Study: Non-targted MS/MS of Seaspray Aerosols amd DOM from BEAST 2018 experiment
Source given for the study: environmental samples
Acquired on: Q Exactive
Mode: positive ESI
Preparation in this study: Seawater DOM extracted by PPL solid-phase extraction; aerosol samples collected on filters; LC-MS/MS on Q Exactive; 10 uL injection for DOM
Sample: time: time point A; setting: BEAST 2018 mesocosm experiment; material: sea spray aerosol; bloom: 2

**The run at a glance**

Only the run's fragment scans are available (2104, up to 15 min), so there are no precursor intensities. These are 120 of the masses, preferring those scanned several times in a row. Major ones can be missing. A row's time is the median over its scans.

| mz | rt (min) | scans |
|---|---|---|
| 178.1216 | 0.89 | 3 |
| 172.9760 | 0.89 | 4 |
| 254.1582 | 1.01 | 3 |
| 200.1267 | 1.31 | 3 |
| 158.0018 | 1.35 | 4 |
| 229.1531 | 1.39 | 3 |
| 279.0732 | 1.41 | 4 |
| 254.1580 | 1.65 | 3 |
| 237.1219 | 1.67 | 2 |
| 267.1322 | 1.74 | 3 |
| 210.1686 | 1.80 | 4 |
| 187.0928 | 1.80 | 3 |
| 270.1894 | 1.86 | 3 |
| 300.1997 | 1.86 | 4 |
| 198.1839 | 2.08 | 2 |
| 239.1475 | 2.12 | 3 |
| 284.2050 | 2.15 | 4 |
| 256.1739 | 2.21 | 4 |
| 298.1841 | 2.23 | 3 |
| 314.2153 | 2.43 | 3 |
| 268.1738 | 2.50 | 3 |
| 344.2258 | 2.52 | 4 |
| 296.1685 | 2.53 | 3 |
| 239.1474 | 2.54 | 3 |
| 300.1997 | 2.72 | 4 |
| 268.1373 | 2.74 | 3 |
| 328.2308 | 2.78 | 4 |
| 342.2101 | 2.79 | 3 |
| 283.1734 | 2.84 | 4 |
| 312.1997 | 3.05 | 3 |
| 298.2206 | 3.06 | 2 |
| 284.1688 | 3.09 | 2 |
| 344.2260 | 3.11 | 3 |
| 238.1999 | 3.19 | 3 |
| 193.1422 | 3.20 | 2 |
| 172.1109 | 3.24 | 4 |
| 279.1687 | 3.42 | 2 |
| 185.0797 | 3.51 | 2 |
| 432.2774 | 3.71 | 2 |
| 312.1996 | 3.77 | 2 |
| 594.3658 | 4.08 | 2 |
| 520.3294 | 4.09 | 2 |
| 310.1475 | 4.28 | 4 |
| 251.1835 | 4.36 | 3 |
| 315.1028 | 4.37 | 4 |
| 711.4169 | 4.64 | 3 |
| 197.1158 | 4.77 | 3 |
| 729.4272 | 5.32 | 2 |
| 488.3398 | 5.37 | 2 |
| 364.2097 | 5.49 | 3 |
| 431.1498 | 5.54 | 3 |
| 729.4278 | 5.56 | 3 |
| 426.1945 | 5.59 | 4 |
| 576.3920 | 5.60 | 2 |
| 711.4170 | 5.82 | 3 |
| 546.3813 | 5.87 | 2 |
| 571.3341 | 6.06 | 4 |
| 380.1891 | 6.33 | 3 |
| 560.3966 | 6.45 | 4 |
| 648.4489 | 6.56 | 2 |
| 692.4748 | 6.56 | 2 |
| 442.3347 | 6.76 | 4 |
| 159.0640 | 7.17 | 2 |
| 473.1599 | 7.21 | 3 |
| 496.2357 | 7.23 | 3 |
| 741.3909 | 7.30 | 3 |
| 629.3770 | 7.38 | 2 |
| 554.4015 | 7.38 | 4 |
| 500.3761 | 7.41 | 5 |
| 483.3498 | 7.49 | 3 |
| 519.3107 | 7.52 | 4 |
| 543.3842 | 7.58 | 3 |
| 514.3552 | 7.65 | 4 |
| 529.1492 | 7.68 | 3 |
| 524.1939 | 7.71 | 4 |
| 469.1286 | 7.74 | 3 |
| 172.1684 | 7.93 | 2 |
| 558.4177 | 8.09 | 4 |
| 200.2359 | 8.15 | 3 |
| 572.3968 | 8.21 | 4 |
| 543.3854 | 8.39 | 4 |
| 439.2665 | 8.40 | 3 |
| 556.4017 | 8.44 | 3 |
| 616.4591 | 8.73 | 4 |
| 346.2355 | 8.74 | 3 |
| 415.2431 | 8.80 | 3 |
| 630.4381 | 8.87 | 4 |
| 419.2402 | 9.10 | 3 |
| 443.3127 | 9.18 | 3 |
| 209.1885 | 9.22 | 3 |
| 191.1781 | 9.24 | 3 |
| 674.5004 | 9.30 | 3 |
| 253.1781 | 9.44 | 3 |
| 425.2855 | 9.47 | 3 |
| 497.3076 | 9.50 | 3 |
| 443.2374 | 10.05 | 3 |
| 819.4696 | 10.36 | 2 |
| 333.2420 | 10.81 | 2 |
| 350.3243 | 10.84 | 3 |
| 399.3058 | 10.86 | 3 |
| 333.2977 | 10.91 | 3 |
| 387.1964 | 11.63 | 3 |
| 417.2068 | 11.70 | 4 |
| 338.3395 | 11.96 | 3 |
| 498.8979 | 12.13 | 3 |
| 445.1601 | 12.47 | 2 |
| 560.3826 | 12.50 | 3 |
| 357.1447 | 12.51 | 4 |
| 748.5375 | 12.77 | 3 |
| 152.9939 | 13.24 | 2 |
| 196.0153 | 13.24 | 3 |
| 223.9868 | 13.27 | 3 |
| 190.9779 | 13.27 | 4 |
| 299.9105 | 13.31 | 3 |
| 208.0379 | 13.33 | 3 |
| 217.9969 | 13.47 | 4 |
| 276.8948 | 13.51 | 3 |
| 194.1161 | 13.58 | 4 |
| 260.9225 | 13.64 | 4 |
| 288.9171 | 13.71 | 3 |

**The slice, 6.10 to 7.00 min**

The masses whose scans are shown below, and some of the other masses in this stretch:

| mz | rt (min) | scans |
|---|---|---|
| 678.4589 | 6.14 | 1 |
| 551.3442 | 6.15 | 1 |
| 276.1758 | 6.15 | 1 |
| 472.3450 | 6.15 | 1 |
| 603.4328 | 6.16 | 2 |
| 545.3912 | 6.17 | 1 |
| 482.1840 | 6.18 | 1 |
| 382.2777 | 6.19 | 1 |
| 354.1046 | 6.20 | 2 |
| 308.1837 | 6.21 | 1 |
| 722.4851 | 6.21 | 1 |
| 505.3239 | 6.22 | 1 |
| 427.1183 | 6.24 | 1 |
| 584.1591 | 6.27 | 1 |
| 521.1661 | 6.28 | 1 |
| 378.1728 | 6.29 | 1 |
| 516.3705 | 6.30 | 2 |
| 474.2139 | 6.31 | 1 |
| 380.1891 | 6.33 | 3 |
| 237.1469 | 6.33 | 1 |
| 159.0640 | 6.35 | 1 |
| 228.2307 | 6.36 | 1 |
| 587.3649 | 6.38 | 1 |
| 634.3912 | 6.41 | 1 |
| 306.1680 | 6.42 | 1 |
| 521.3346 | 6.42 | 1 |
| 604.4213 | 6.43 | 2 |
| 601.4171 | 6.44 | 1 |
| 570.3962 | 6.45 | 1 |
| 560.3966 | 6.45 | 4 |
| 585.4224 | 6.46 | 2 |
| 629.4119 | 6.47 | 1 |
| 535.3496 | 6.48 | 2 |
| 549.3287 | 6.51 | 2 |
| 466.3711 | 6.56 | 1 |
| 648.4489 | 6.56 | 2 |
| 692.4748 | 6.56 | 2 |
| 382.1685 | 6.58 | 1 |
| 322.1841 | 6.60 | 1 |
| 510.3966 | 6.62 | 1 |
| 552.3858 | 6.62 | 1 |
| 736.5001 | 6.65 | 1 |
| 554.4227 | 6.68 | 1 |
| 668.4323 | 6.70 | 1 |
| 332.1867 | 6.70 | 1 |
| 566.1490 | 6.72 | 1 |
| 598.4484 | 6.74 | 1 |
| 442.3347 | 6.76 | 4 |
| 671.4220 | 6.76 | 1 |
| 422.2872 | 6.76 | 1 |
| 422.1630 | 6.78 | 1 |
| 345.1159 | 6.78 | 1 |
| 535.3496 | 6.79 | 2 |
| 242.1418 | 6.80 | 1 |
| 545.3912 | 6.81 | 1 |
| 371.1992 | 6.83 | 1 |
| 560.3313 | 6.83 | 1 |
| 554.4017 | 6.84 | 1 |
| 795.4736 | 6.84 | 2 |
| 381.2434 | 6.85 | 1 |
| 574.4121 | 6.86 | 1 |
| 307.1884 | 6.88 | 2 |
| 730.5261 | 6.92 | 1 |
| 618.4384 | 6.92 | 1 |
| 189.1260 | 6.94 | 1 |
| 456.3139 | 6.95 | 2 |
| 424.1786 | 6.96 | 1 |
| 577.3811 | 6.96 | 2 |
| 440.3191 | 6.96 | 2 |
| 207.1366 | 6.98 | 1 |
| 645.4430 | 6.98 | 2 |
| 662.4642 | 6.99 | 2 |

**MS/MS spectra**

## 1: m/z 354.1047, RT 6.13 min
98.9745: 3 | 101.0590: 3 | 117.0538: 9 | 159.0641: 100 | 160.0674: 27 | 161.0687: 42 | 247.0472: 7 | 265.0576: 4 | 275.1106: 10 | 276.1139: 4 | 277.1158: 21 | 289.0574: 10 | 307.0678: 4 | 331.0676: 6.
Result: By mass alone: 159.0641 C7H11O4+, 117.0538 C5H9O3+. No confident formula. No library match.

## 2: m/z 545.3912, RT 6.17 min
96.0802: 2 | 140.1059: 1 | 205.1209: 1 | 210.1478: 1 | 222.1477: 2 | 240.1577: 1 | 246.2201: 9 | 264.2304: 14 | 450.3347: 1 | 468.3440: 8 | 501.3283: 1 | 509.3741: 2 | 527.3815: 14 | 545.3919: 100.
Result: Ion formula C32H53N2O5+; adduct and structure open. Confidence 0.99.
Fragment ions: 545.3919 C32H53N2O5+ precursor; 527.3815 C32H51N2O4+ loss of H2O; 501.3283 C29H45N2O5+ loss of C3H8; 468.3440 C30H46NO3+ loss of C2H7NO2; 450.3347 C30H44NO2+; 264.2304 C17H30NO+; 246.2201 C17H28N+; 240.1577 C13H22NO3+; 222.1477 C13H20NO2+; 210.1478 C12H20NO2+; 205.1209 C13H17O2+; 140.1059 C8H14NO+; 96.0802 C6H10N+

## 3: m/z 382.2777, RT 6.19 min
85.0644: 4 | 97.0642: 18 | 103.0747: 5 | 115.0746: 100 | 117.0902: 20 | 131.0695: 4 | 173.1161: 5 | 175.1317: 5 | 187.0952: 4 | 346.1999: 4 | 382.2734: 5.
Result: Likely formula C18H36O7 ([M+NH4]+, ion C18H40NO7+). Confidence 0.98. Class: Organooxygen compounds.
Fragment ions: 382.2734 C18H40NO7+ precursor; 187.0952 C9H15O4+; 175.1317 C9H19O3+; 173.1161 C9H17O3+; 131.0695 C6H11O3+; 117.0902 C6H13O2+; 115.0746 C6H11O2+; 103.0747 C5H11O2+; 97.0642 C6H9O+
Possible structures for C18H36O7 [M+NH4]+ (probability): 0.07 CC(O)COC(C)COC(C)COC(C)COC(C)COCC1CO1 (in silico); 0.04 CC(O)COC(C)COCC(C)OCC(C)OCC1COC(C)(C)O1; 0.03 CC(=O)COCC(C)OCC(C)OCC(C)OCC(C)OCC(C)O (in silico); 0.86 other

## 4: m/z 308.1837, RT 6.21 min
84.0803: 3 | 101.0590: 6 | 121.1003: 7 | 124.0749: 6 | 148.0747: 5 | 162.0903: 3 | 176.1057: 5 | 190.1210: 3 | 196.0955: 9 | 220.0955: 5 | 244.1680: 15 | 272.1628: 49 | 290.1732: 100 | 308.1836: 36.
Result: Likely formula C17H25NO4 ([M+H]+, ion C17H26NO4+). Confidence 0.86.
Fragment ions: 308.1836 C17H26NO4+ precursor; 290.1732 C17H24NO3+ loss of H2O; 272.1628 C17H22NO2+ loss of 2 H2O; 244.1680 C16H22NO+ loss of CH2O2 + H2O; 220.0955 C12H14NO3+ loss of C5H12O; 196.0955 C10H14NO3+; 176.1057 C11H14NO+; 148.0747 C9H10NO+; 124.0749 C7H10NO+; 121.1003 C9H13+; 101.0590 C5H9O2+

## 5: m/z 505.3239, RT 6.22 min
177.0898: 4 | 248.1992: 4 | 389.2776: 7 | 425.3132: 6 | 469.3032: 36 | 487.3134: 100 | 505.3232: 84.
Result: Ion formula C28H45N2O6+; adduct and structure open. Confidence 0.97.
Fragment ions: 505.3232 C28H45N2O6+ precursor; 487.3134 C28H43N2O5+ loss of H2O; 469.3032 C28H41N2O4+ loss of 2 H2O; 425.3132 C27H41N2O2+ loss of CH4O4; 389.2776 C23H37N2O3+

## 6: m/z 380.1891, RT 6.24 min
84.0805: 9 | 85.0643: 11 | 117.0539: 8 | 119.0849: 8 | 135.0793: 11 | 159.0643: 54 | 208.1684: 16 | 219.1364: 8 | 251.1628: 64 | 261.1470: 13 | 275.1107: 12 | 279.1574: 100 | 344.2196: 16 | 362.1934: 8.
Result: By mass alone: 159.0643 C7H11O4+, 135.0793 C9H11O+, 119.0849 C9H11+, 117.0539 C5H9O3+, 85.0643 C5H9O+, 84.0805 C5H10N+. Ranked ion formulas (unconfirmed): C16H30NO9+, score 0.33. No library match.

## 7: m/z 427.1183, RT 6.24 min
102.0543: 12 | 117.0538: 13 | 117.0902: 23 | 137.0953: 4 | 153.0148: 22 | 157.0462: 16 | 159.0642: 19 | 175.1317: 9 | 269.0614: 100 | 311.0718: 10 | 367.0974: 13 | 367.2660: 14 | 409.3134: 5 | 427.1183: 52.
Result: Likely formula C17H24O11 ([M+Na]+, ion C17H24NaO11+). Confidence 0.93. Class: Glycerolipids. A better scan would help confirm this.
Fragment ions: 427.1183 C17H24NaO11+ precursor; 367.0974 C15H20NaO9+ loss of C2H4O2; 311.0718 C12H16NaO8+; 269.0614 C10H14NaO7+; 175.1317 C9H19O3+; 159.0642 C7H11O4+; 157.0462 C5H10NaO4+; 153.0148 C5H6NaO4+; 137.0953 C9H13O+; 117.0902 C6H13O2+; 117.0538 C5H9O3+

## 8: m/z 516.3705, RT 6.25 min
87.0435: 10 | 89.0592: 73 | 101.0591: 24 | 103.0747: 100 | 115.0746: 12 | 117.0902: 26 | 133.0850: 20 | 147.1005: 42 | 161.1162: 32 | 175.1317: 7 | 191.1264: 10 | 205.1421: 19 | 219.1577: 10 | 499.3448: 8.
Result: Likely formula C24H50O10 ([M+NH4]+, ion C24H54NO10+). Confidence 0.99. Class: Organooxygen compounds.
Fragment ions: 499.3448 C24H51O10+ loss of NH3; 219.1577 C11H23O4+; 205.1421 C10H21O4+; 191.1264 C9H19O4+; 175.1317 C9H19O3+; 161.1162 C8H17O3+; 147.1005 C7H15O3+; 133.0850 C6H13O3+; 117.0902 C6H13O2+; 115.0746 C6H11O2+; 103.0747 C5H11O2+; 101.0591 C5H9O2+; 89.0592 C4H9O2+; 87.0435 C4H7O2+

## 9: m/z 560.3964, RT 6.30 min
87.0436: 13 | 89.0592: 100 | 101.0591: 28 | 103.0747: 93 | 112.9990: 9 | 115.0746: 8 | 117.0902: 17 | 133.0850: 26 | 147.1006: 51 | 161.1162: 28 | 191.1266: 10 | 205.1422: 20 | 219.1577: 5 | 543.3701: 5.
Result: Likely formula C26H54O11 ([M+NH4]+, ion C26H58NO11+). Confidence 0.96. Class: Organooxygen compounds.
Fragment ions: 543.3701 C26H55O11+ loss of NH3; 219.1577 C11H23O4+; 205.1422 C10H21O4+; 191.1266 C9H19O4+; 161.1162 C8H17O3+; 147.1006 C7H15O3+; 133.0850 C6H13O3+; 117.0902 C6H13O2+; 115.0746 C6H11O2+; 103.0747 C5H11O2+; 101.0591 C5H9O2+; 89.0592 C4H9O2+; 87.0436 C4H7O2+

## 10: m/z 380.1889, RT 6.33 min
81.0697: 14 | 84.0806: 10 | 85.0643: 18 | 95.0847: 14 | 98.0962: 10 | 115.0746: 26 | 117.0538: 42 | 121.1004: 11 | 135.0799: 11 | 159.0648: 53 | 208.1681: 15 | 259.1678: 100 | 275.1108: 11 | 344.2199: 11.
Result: Best ion formula, uncertain: C16H30NO9+. The call may need more than this one scan. Confidence 0.64.
Fragment ions: 275.1108 C12H19O7+; 208.1681 C13H22NO+; 159.0648 C7H11O4+; 135.0799 C9H11O+; 121.1004 C9H13+; 117.0538 C5H9O3+; 115.0746 C6H11O2+; 95.0847 C7H11+; 85.0643 C5H9O+; 81.0697 C6H9+
Possible structures for C16H26O9 [M+NH4]+ (probability): 0.18 CC(O)CC(=O)OC(C)CC(=O)OC(C)CC(=O)OC(C)CC(=O)O; 0.82 other

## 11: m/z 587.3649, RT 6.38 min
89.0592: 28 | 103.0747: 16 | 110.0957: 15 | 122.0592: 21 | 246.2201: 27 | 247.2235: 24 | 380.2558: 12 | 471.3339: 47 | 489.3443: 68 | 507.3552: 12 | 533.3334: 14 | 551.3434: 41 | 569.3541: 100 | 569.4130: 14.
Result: Level 4: C33H50N2O7 | [M+H]+.
Fragment ions: 569.3541 C33H49N2O6+ loss of H2O; 551.3434 C33H47N2O5+ loss of 2 H2O; 533.3334 C33H45N2O4+ loss of 3 H2O; 507.3552 C32H47N2O3+ loss of CH4O4; 489.3443 C32H45N2O2+; 471.3339 C32H43N2O+; 380.2558 C25H34NO2+; 246.2201 C17H28N+; 122.0592 C7H8NO+; 110.0957 C7H12N+; 103.0747 C5H11O2+

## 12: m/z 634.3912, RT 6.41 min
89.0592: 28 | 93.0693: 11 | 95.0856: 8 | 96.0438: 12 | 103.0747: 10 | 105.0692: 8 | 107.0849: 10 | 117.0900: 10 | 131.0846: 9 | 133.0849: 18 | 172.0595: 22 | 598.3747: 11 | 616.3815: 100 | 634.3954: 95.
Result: Mass differences fit H2O to 616.3815. By mass alone: 172.0595 C7H10NO4+, 133.0849 C6H13O3+, 131.0846 C10H11+, 117.0900 C6H13O2+, 107.0849 C8H11+, 105.0692 C8H9+, 103.0747 C5H11O2+, 96.0438 C5H6NO+, 93.0693 C7H9+, 89.0592 C4H9O2+. Commonly read as 133.0849 (polyethylene glycol unit), 89.0592 (polyethylene glycol unit), though other structures fit. No confident formula. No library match.

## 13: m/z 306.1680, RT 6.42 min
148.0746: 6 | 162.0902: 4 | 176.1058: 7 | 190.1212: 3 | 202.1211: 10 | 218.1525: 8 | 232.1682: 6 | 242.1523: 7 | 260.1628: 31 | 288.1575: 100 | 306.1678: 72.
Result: Likely formula C17H23NO4 ([M+H]+, ion C17H24NO4+). Confidence 0.85.
Fragment ions: 306.1678 C17H24NO4+ precursor; 288.1575 C17H22NO3+ loss of H2O; 260.1628 C16H22NO2+ loss of CH2O2; 242.1523 C16H20NO+ loss of CH2O2 + H2O; 232.1682 C15H22NO+ loss of C2H2O3; 218.1525 C14H20NO+ loss of C3H4O3; 202.1211 C13H16NO+; 176.1058 C11H14NO+; 162.0902 C10H12NO+; 148.0746 C9H10NO+

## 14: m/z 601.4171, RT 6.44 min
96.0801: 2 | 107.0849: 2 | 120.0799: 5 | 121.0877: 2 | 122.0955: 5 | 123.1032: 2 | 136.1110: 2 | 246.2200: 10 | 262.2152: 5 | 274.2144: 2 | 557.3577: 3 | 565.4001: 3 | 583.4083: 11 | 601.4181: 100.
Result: Ion formula C35H57N2O6+; adduct and structure open. Confidence 0.96.
Fragment ions: 601.4181 C35H57N2O6+ precursor; 583.4083 C35H55N2O5+ loss of H2O; 274.2144 C18H28NO+; 262.2152 C17H28NO+; 246.2200 C17H28N+; 136.1110 C9H14N+; 122.0955 C8H12N+; 121.0877 C8H11N+•; 120.0799 C8H10N+; 107.0849 C8H11+; 96.0801 C6H10N+

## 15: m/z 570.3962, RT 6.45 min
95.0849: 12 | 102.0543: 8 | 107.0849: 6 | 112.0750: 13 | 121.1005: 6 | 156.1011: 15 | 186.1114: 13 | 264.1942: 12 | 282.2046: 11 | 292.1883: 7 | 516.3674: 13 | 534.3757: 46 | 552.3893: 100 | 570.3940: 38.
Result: Likely formula C31H55NO8 ([M+H]+, ion C31H56NO8+). Confidence 0.82.
Fragment ions: 570.3940 C31H56NO8+ precursor; 534.3757 C31H52NO6+ loss of 2 H2O; 292.1883 C17H26NO3+; 282.2046 C16H28NO3+; 264.1942 C16H26NO2+; 186.1114 C9H16NO3+; 156.1011 C8H14NO2+; 121.1005 C9H13+; 112.0750 C6H10NO+; 107.0849 C8H11+; 102.0543 C4H8NO2+; 95.0849 C7H11+

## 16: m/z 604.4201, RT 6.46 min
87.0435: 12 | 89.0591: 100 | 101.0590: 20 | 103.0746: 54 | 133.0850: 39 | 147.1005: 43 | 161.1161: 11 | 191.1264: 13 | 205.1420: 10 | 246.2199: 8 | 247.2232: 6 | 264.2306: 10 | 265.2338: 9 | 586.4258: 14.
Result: Likely formula C28H58O12 ([M+NH4]+, ion C28H62NO12+). Confidence 0.93. Class: Organooxygen compounds.
Fragment ions: 264.2306 C17H30NO+; 246.2199 C17H28N+; 205.1420 C10H21O4+; 191.1264 C9H19O4+; 161.1161 C8H17O3+; 147.1005 C7H15O3+; 133.0850 C6H13O3+; 103.0746 C5H11O2+; 101.0590 C5H9O2+; 89.0591 C4H9O2+; 87.0435 C4H7O2+

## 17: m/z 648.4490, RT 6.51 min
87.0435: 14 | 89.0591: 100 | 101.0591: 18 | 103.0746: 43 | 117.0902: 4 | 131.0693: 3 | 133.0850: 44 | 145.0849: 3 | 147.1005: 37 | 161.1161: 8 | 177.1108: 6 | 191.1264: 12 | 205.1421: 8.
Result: Likely formula C30H62O13 ([M+NH4]+, ion C30H66NO13+). Confidence 0.88. Class: Organooxygen compounds.
Fragment ions: 205.1421 C10H21O4+; 191.1264 C9H19O4+; 177.1108 C8H17O4+; 161.1161 C8H17O3+; 147.1005 C7H15O3+; 133.0850 C6H13O3+; 117.0902 C6H13O2+; 103.0746 C5H11O2+; 101.0591 C5H9O2+; 89.0591 C4H9O2+; 87.0435 C4H7O2+

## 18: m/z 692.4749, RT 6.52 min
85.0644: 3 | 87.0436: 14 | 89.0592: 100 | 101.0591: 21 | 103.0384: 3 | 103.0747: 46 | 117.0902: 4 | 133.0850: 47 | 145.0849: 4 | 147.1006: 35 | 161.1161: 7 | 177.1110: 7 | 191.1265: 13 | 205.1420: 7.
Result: Likely formula C32H66O14 ([M+NH4]+, ion C32H70NO14+). Confidence 0.81. Class: Organooxygen compounds.
Fragment ions: 205.1420 C10H21O4+; 191.1265 C9H19O4+; 177.1110 C8H17O4+; 161.1161 C8H17O3+; 147.1006 C7H15O3+; 145.0849 C7H13O3+; 133.0850 C6H13O3+; 103.0747 C5H11O2+; 101.0591 C5H9O2+; 89.0592 C4H9O2+; 87.0436 C4H7O2+

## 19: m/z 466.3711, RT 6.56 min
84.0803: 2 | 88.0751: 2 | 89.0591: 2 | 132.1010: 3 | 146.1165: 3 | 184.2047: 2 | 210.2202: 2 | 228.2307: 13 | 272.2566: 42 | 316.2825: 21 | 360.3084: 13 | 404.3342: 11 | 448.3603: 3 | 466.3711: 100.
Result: Best ion formula, uncertain: C24H52NO7+. Confidence 0.51.
Fragment ions: 466.3711 C24H52NO7+ precursor; 448.3603 C24H50NO6+ loss of H2O; 404.3342 C22H46NO5+ loss of C2H6O2; 360.3084 C20H42NO4+; 316.2825 C18H38NO3+; 272.2566 C16H34NO2+; 228.2307 C14H30NO+; 210.2202 C14H28N+; 184.2047 C12H26N+; 146.1165 C7H16NO2+; 132.1010 C6H14NO2+; 88.0751 C4H10NO+; 84.0803 C5H10N+

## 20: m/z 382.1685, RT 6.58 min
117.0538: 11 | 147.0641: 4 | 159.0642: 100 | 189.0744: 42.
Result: Likely formula C15H24O10 ([M+NH4]+, ion C15H28NO10+). Confidence 0.97.
Fragment ions: 189.0744 C8H13O5+; 159.0642 C7H11O4+; 147.0641 C6H11O4+; 117.0538 C5H9O3+
Possible structures for C15H24O10 [M+NH4]+ (probability): 0.06 CC(=O)OCC(COC(C)=O)OCOC(COC(C)=O)COC(C)=O (in silico); 0.04 CC(=O)OCC(COCOCC(COC(C)=O)OC(C)=O)OC(C)=O (in silico); 0.90 other

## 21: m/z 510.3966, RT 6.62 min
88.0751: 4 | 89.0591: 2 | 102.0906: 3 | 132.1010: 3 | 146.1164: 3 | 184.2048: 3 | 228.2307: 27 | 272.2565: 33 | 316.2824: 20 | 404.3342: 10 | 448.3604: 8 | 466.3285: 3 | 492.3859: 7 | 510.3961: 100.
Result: The ion is best explained as C26H56NO8+.
Fragment ions: 510.3961 C26H56NO8+ precursor; 492.3859 C26H54NO7+ loss of H2O; 448.3604 C24H50NO6+ loss of C2H6O2; 404.3342 C22H46NO5+; 316.2824 C18H38NO3+; 272.2565 C16H34NO2+; 228.2307 C14H30NO+; 184.2048 C12H26N+; 146.1164 C7H16NO2+; 132.1010 C6H14NO2+; 102.0906 C5H12NO+; 89.0591 C4H9O2+; 88.0751 C4H10NO+

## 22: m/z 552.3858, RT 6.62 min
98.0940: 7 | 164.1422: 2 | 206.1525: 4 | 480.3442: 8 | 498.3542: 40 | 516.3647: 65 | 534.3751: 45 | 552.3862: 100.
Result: Ion formula C31H54NO7+; adduct and structure open. Confidence 0.99.
Fragment ions: 552.3862 C31H54NO7+ precursor; 534.3751 C31H52NO6+ loss of H2O; 516.3647 C31H50NO5+ loss of 2 H2O; 498.3542 C31H48NO4+ loss of 3 H2O; 480.3442 C31H46NO3+; 206.1525 C13H20NO+

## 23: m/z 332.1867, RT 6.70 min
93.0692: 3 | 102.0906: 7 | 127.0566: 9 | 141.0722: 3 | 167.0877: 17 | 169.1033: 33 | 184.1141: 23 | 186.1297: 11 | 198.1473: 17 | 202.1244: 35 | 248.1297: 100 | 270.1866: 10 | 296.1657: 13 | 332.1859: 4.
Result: Likely formula C16H29NO4S ([M+H]+, ion C16H30NO4S+). Confidence 0.91.
Fragment ions: 332.1859 C16H30NO4S+ precursor; 296.1657 C16H26NO2S+ loss of 2 H2O; 270.1866 C15H28NOS+ loss of CH2O3; 248.1297 C11H22NO3S+ loss of C5H8O; 202.1244 C10H20NOS+; 198.1473 C11H20NO2+; 186.1297 C10H20NS+; 184.1141 C10H18NS+; 169.1033 C10H17S+; 167.0877 C10H15S+; 127.0566 C7H11S+; 102.0906 C5H12NO+

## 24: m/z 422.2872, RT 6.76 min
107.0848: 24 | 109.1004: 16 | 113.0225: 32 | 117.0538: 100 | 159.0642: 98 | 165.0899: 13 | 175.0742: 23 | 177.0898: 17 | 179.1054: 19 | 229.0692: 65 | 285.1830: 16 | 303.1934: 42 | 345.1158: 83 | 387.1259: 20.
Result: Ion formula C24H40NO5+; adduct and structure open. Confidence 0.98.
Fragment ions: 303.1934 C19H27O3+; 179.1054 C11H15O2+; 177.0898 C11H13O2+; 175.0742 C11H11O2+; 165.0899 C10H13O2+; 159.0642 C7H11O4+; 117.0538 C5H9O3+; 113.0225 C5H5O3+; 109.1004 C8H13+; 107.0848 C8H11+

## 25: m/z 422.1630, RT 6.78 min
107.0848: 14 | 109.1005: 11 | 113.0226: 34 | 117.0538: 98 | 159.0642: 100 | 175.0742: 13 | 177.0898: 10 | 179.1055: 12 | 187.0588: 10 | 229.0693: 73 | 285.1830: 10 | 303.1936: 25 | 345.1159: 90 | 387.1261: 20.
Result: Likely formula C17H24O11 ([M+NH4]+, ion C17H28NO11+). Confidence 0.99. Class: Glycerolipids.
Fragment ions: 387.1261 C17H23O10+ loss of H2O + NH3; 345.1159 C15H21O9+ loss of C2H7NO2; 229.0693 C10H13O6+; 187.0588 C8H11O5+; 179.1055 C11H15O2+; 177.0898 C11H13O2+; 175.0742 C11H11O2+; 159.0642 C7H11O4+; 117.0538 C5H9O3+; 113.0226 C5H5O3+; 109.1005 C8H13+; 107.0848 C8H11+

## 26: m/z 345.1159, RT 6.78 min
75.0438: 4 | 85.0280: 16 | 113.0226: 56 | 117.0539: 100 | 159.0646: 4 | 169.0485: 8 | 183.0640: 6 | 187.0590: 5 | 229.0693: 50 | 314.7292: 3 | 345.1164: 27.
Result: Best ion formula, uncertain: C15H21O9+. Confidence 0.65.
Fragment ions: 345.1164 C15H21O9+ precursor; 229.0693 C10H13O6+; 187.0590 C8H11O5+; 183.0640 C9H11O4+; 169.0485 C8H9O4+; 159.0646 C7H11O4+; 117.0539 C5H9O3+; 113.0226 C5H5O3+; 85.0280 C4H5O2+; 75.0438 C3H7O2+

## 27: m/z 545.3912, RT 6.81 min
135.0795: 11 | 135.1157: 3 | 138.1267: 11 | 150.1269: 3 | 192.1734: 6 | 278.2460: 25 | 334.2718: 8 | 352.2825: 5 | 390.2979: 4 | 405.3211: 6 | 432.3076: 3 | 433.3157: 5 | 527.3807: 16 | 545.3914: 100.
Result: Best ion formula, uncertain: C32H53N2O5+. Confidence 0.85.
Fragment ions: 545.3914 C32H53N2O5+ precursor; 527.3807 C32H51N2O4+ loss of H2O; 433.3157 C26H43NO4+•; 432.3076 C26H42NO4+; 405.3211 C25H43NO3+•; 390.2979 C24H40NO3+; 352.2825 C21H38NO3+; 334.2718 C21H36NO2+; 278.2460 C18H32NO+; 192.1734 C13H22N+; 150.1269 C10H16N+; 138.1267 C9H16N+; 135.1157 C10H15+; 135.0795 C9H11O+

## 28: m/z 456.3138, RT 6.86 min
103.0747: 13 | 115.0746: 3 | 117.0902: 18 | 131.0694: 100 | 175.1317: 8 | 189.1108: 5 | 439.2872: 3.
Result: Likely formula C21H42O9 ([M+NH4]+, ion C21H46NO9+). Confidence 0.99. Class: Organooxygen compounds.
Fragment ions: 189.1108 C9H17O4+; 175.1317 C9H19O3+; 131.0694 C6H11O3+; 117.0902 C6H13O2+; 103.0747 C5H11O2+
Possible structures for C21H42O9 [M+NH4]+ (probability): 0.19 CC(O)COC(C)COC(C)COC(C)COC(C)COC(C)COC(C)C(=O)O (in silico); 0.08 CC(O)COC(C)COC(C)COC(C)COC(C)COC(C)COCCC(=O)O; 0.73 other

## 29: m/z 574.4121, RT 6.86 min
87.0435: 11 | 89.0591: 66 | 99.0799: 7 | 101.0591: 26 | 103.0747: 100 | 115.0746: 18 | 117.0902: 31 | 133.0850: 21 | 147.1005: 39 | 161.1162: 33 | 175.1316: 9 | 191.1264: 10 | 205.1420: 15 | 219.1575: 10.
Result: Likely formula C27H56O11 ([M+NH4]+, ion C27H60NO11+). Confidence 0.97. Class: Organooxygen compounds.
Fragment ions: 219.1575 C11H23O4+; 205.1420 C10H21O4+; 191.1264 C9H19O4+; 175.1316 C9H19O3+; 161.1162 C8H17O3+; 147.1005 C7H15O3+; 133.0850 C6H13O3+; 117.0902 C6H13O2+; 115.0746 C6H11O2+; 103.0747 C5H11O2+; 101.0591 C5H9O2+; 99.0799 C6H11O+; 89.0591 C4H9O2+; 87.0435 C4H7O2+

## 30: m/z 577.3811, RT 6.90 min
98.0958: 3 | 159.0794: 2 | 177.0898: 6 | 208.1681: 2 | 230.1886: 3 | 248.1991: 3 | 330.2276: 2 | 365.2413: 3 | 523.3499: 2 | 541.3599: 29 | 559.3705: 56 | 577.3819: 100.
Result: Ion formula C32H53N2O7+; adduct and structure open. Confidence 0.94.
Fragment ions: 577.3819 C32H53N2O7+ precursor; 559.3705 C32H51N2O6+ loss of H2O; 541.3599 C32H49N2O5+ loss of 2 H2O; 365.2413 C20H33N2O4+; 248.1991 C16H26NO+; 230.1886 C16H24N+; 177.0898 C11H13O2+; 159.0794 C11H11O+; 98.0958 C6H12N+

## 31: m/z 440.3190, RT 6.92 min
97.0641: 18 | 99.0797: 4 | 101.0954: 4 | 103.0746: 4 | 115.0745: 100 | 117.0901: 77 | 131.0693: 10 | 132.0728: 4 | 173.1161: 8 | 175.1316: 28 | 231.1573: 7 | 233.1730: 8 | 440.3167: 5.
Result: Likely formula C21H42O8 ([M+NH4]+, ion C21H46NO8+). Confidence 0.98. Class: Organooxygen compounds.
Fragment ions: 440.3167 C21H46NO8+ precursor; 233.1730 C12H25O4+; 231.1573 C12H23O4+; 175.1316 C9H19O3+; 173.1161 C9H17O3+; 131.0693 C6H11O3+; 117.0901 C6H13O2+; 115.0745 C6H11O2+; 99.0797 C6H11O+; 97.0641 C6H9O+
Possible structures for C21H42O8 [M+NH4]+ (probability): 0.13 CC(O)COC(C)COC(C)COC(C)COC(C)COC(C)COCC1CO1 (in silico); 0.87 other

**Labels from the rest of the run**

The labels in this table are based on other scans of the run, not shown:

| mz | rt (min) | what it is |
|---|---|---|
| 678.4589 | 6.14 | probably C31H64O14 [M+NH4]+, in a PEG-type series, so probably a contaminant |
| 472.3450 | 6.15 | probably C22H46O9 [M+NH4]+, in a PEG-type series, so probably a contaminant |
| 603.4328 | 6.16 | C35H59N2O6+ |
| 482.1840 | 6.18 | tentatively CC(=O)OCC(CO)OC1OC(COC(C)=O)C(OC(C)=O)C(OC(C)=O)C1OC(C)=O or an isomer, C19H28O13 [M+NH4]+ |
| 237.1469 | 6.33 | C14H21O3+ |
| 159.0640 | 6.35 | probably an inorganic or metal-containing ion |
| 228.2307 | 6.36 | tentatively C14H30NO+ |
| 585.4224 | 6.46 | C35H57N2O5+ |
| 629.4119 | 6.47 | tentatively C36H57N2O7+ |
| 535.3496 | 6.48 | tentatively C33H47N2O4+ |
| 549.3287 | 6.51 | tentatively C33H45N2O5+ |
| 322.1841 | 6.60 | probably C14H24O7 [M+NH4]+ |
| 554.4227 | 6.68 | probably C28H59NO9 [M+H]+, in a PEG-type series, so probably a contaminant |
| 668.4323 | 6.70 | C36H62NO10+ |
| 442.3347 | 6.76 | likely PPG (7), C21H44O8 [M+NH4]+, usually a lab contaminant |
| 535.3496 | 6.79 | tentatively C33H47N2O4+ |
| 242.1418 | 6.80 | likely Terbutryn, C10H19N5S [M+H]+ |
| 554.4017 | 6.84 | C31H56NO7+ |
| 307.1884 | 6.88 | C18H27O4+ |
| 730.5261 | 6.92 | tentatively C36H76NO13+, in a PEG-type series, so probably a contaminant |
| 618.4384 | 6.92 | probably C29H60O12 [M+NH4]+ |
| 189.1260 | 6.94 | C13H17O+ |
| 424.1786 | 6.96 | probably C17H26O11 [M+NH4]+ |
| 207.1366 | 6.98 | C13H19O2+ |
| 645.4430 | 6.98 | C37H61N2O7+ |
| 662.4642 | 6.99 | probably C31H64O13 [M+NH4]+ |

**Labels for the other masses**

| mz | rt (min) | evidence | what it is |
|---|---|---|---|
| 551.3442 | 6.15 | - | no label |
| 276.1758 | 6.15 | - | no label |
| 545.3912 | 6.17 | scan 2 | C32H53N2O5+ |
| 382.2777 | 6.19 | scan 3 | probably C18H36O7 [M+NH4]+ |
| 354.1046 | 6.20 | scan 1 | no label |
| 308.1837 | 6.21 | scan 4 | probably C17H25NO4 [M+H]+ |
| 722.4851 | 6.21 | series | probably a PEG-type polymer or detergent, in a series 44.026 Da apart in neutral mass |
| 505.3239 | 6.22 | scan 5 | C28H45N2O6+ |
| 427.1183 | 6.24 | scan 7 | probably C17H24O11 [M+Na]+ |
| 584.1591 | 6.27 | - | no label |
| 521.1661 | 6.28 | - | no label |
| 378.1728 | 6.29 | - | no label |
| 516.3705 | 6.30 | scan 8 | probably C24H50O10 [M+NH4]+, in a PEG-type series, so probably a contaminant |
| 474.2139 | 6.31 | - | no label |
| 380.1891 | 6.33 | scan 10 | tentatively C16H30NO9+ |
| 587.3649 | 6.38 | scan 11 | probably C33H50N2O7 [M+H]+ |
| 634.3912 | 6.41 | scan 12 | no label |
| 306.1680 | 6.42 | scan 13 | probably C17H23NO4 [M+H]+ |
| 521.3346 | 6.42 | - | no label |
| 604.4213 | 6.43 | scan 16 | probably C28H58O12 [M+NH4]+, in a PEG-type series, so probably a contaminant |
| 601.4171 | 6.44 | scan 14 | C35H57N2O6+ |
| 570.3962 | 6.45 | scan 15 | probably C31H55NO8 [M+H]+ |
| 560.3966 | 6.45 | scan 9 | probably C26H54O11 [M+NH4]+, in a PEG-type series, so probably a contaminant |
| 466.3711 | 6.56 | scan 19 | tentatively C24H52NO7+, in a PEG-type series, so probably a contaminant |
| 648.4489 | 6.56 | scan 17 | probably C30H62O13 [M+NH4]+, in a PEG-type series, so probably a contaminant |
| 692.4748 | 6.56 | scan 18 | probably C32H66O14 [M+NH4]+, in a PEG-type series, so probably a contaminant |
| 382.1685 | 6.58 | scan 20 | probably C15H24O10 [M+NH4]+ |
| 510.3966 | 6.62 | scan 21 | C26H56NO8+, in a PEG-type series, so probably a contaminant |
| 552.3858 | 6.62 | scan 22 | C31H54NO7+ |
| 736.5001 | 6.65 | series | probably a PEG-type polymer or detergent, in a series 44.026 Da apart in neutral mass |
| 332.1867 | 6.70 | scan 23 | probably C16H29NO4S [M+H]+ |
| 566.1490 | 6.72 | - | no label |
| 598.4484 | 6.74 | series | probably a PEG-type polymer or detergent, in a series 44.026 Da apart in neutral mass |
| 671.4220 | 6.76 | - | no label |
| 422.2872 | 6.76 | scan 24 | C24H40NO5+ |
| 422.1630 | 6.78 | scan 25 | probably C17H24O11 [M+NH4]+ |
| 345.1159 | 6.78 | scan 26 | tentatively C15H21O9+ |
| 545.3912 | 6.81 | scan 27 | tentatively C32H53N2O5+ |
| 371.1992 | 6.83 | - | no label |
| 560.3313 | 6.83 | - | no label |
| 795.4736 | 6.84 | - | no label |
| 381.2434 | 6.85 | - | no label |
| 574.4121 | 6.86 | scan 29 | probably C27H56O11 [M+NH4]+ |
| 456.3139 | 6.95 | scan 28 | probably C21H42O9 [M+NH4]+ |
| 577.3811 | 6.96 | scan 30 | C32H53N2O7+ |
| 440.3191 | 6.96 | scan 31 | probably C21H42O8 [M+NH4]+ |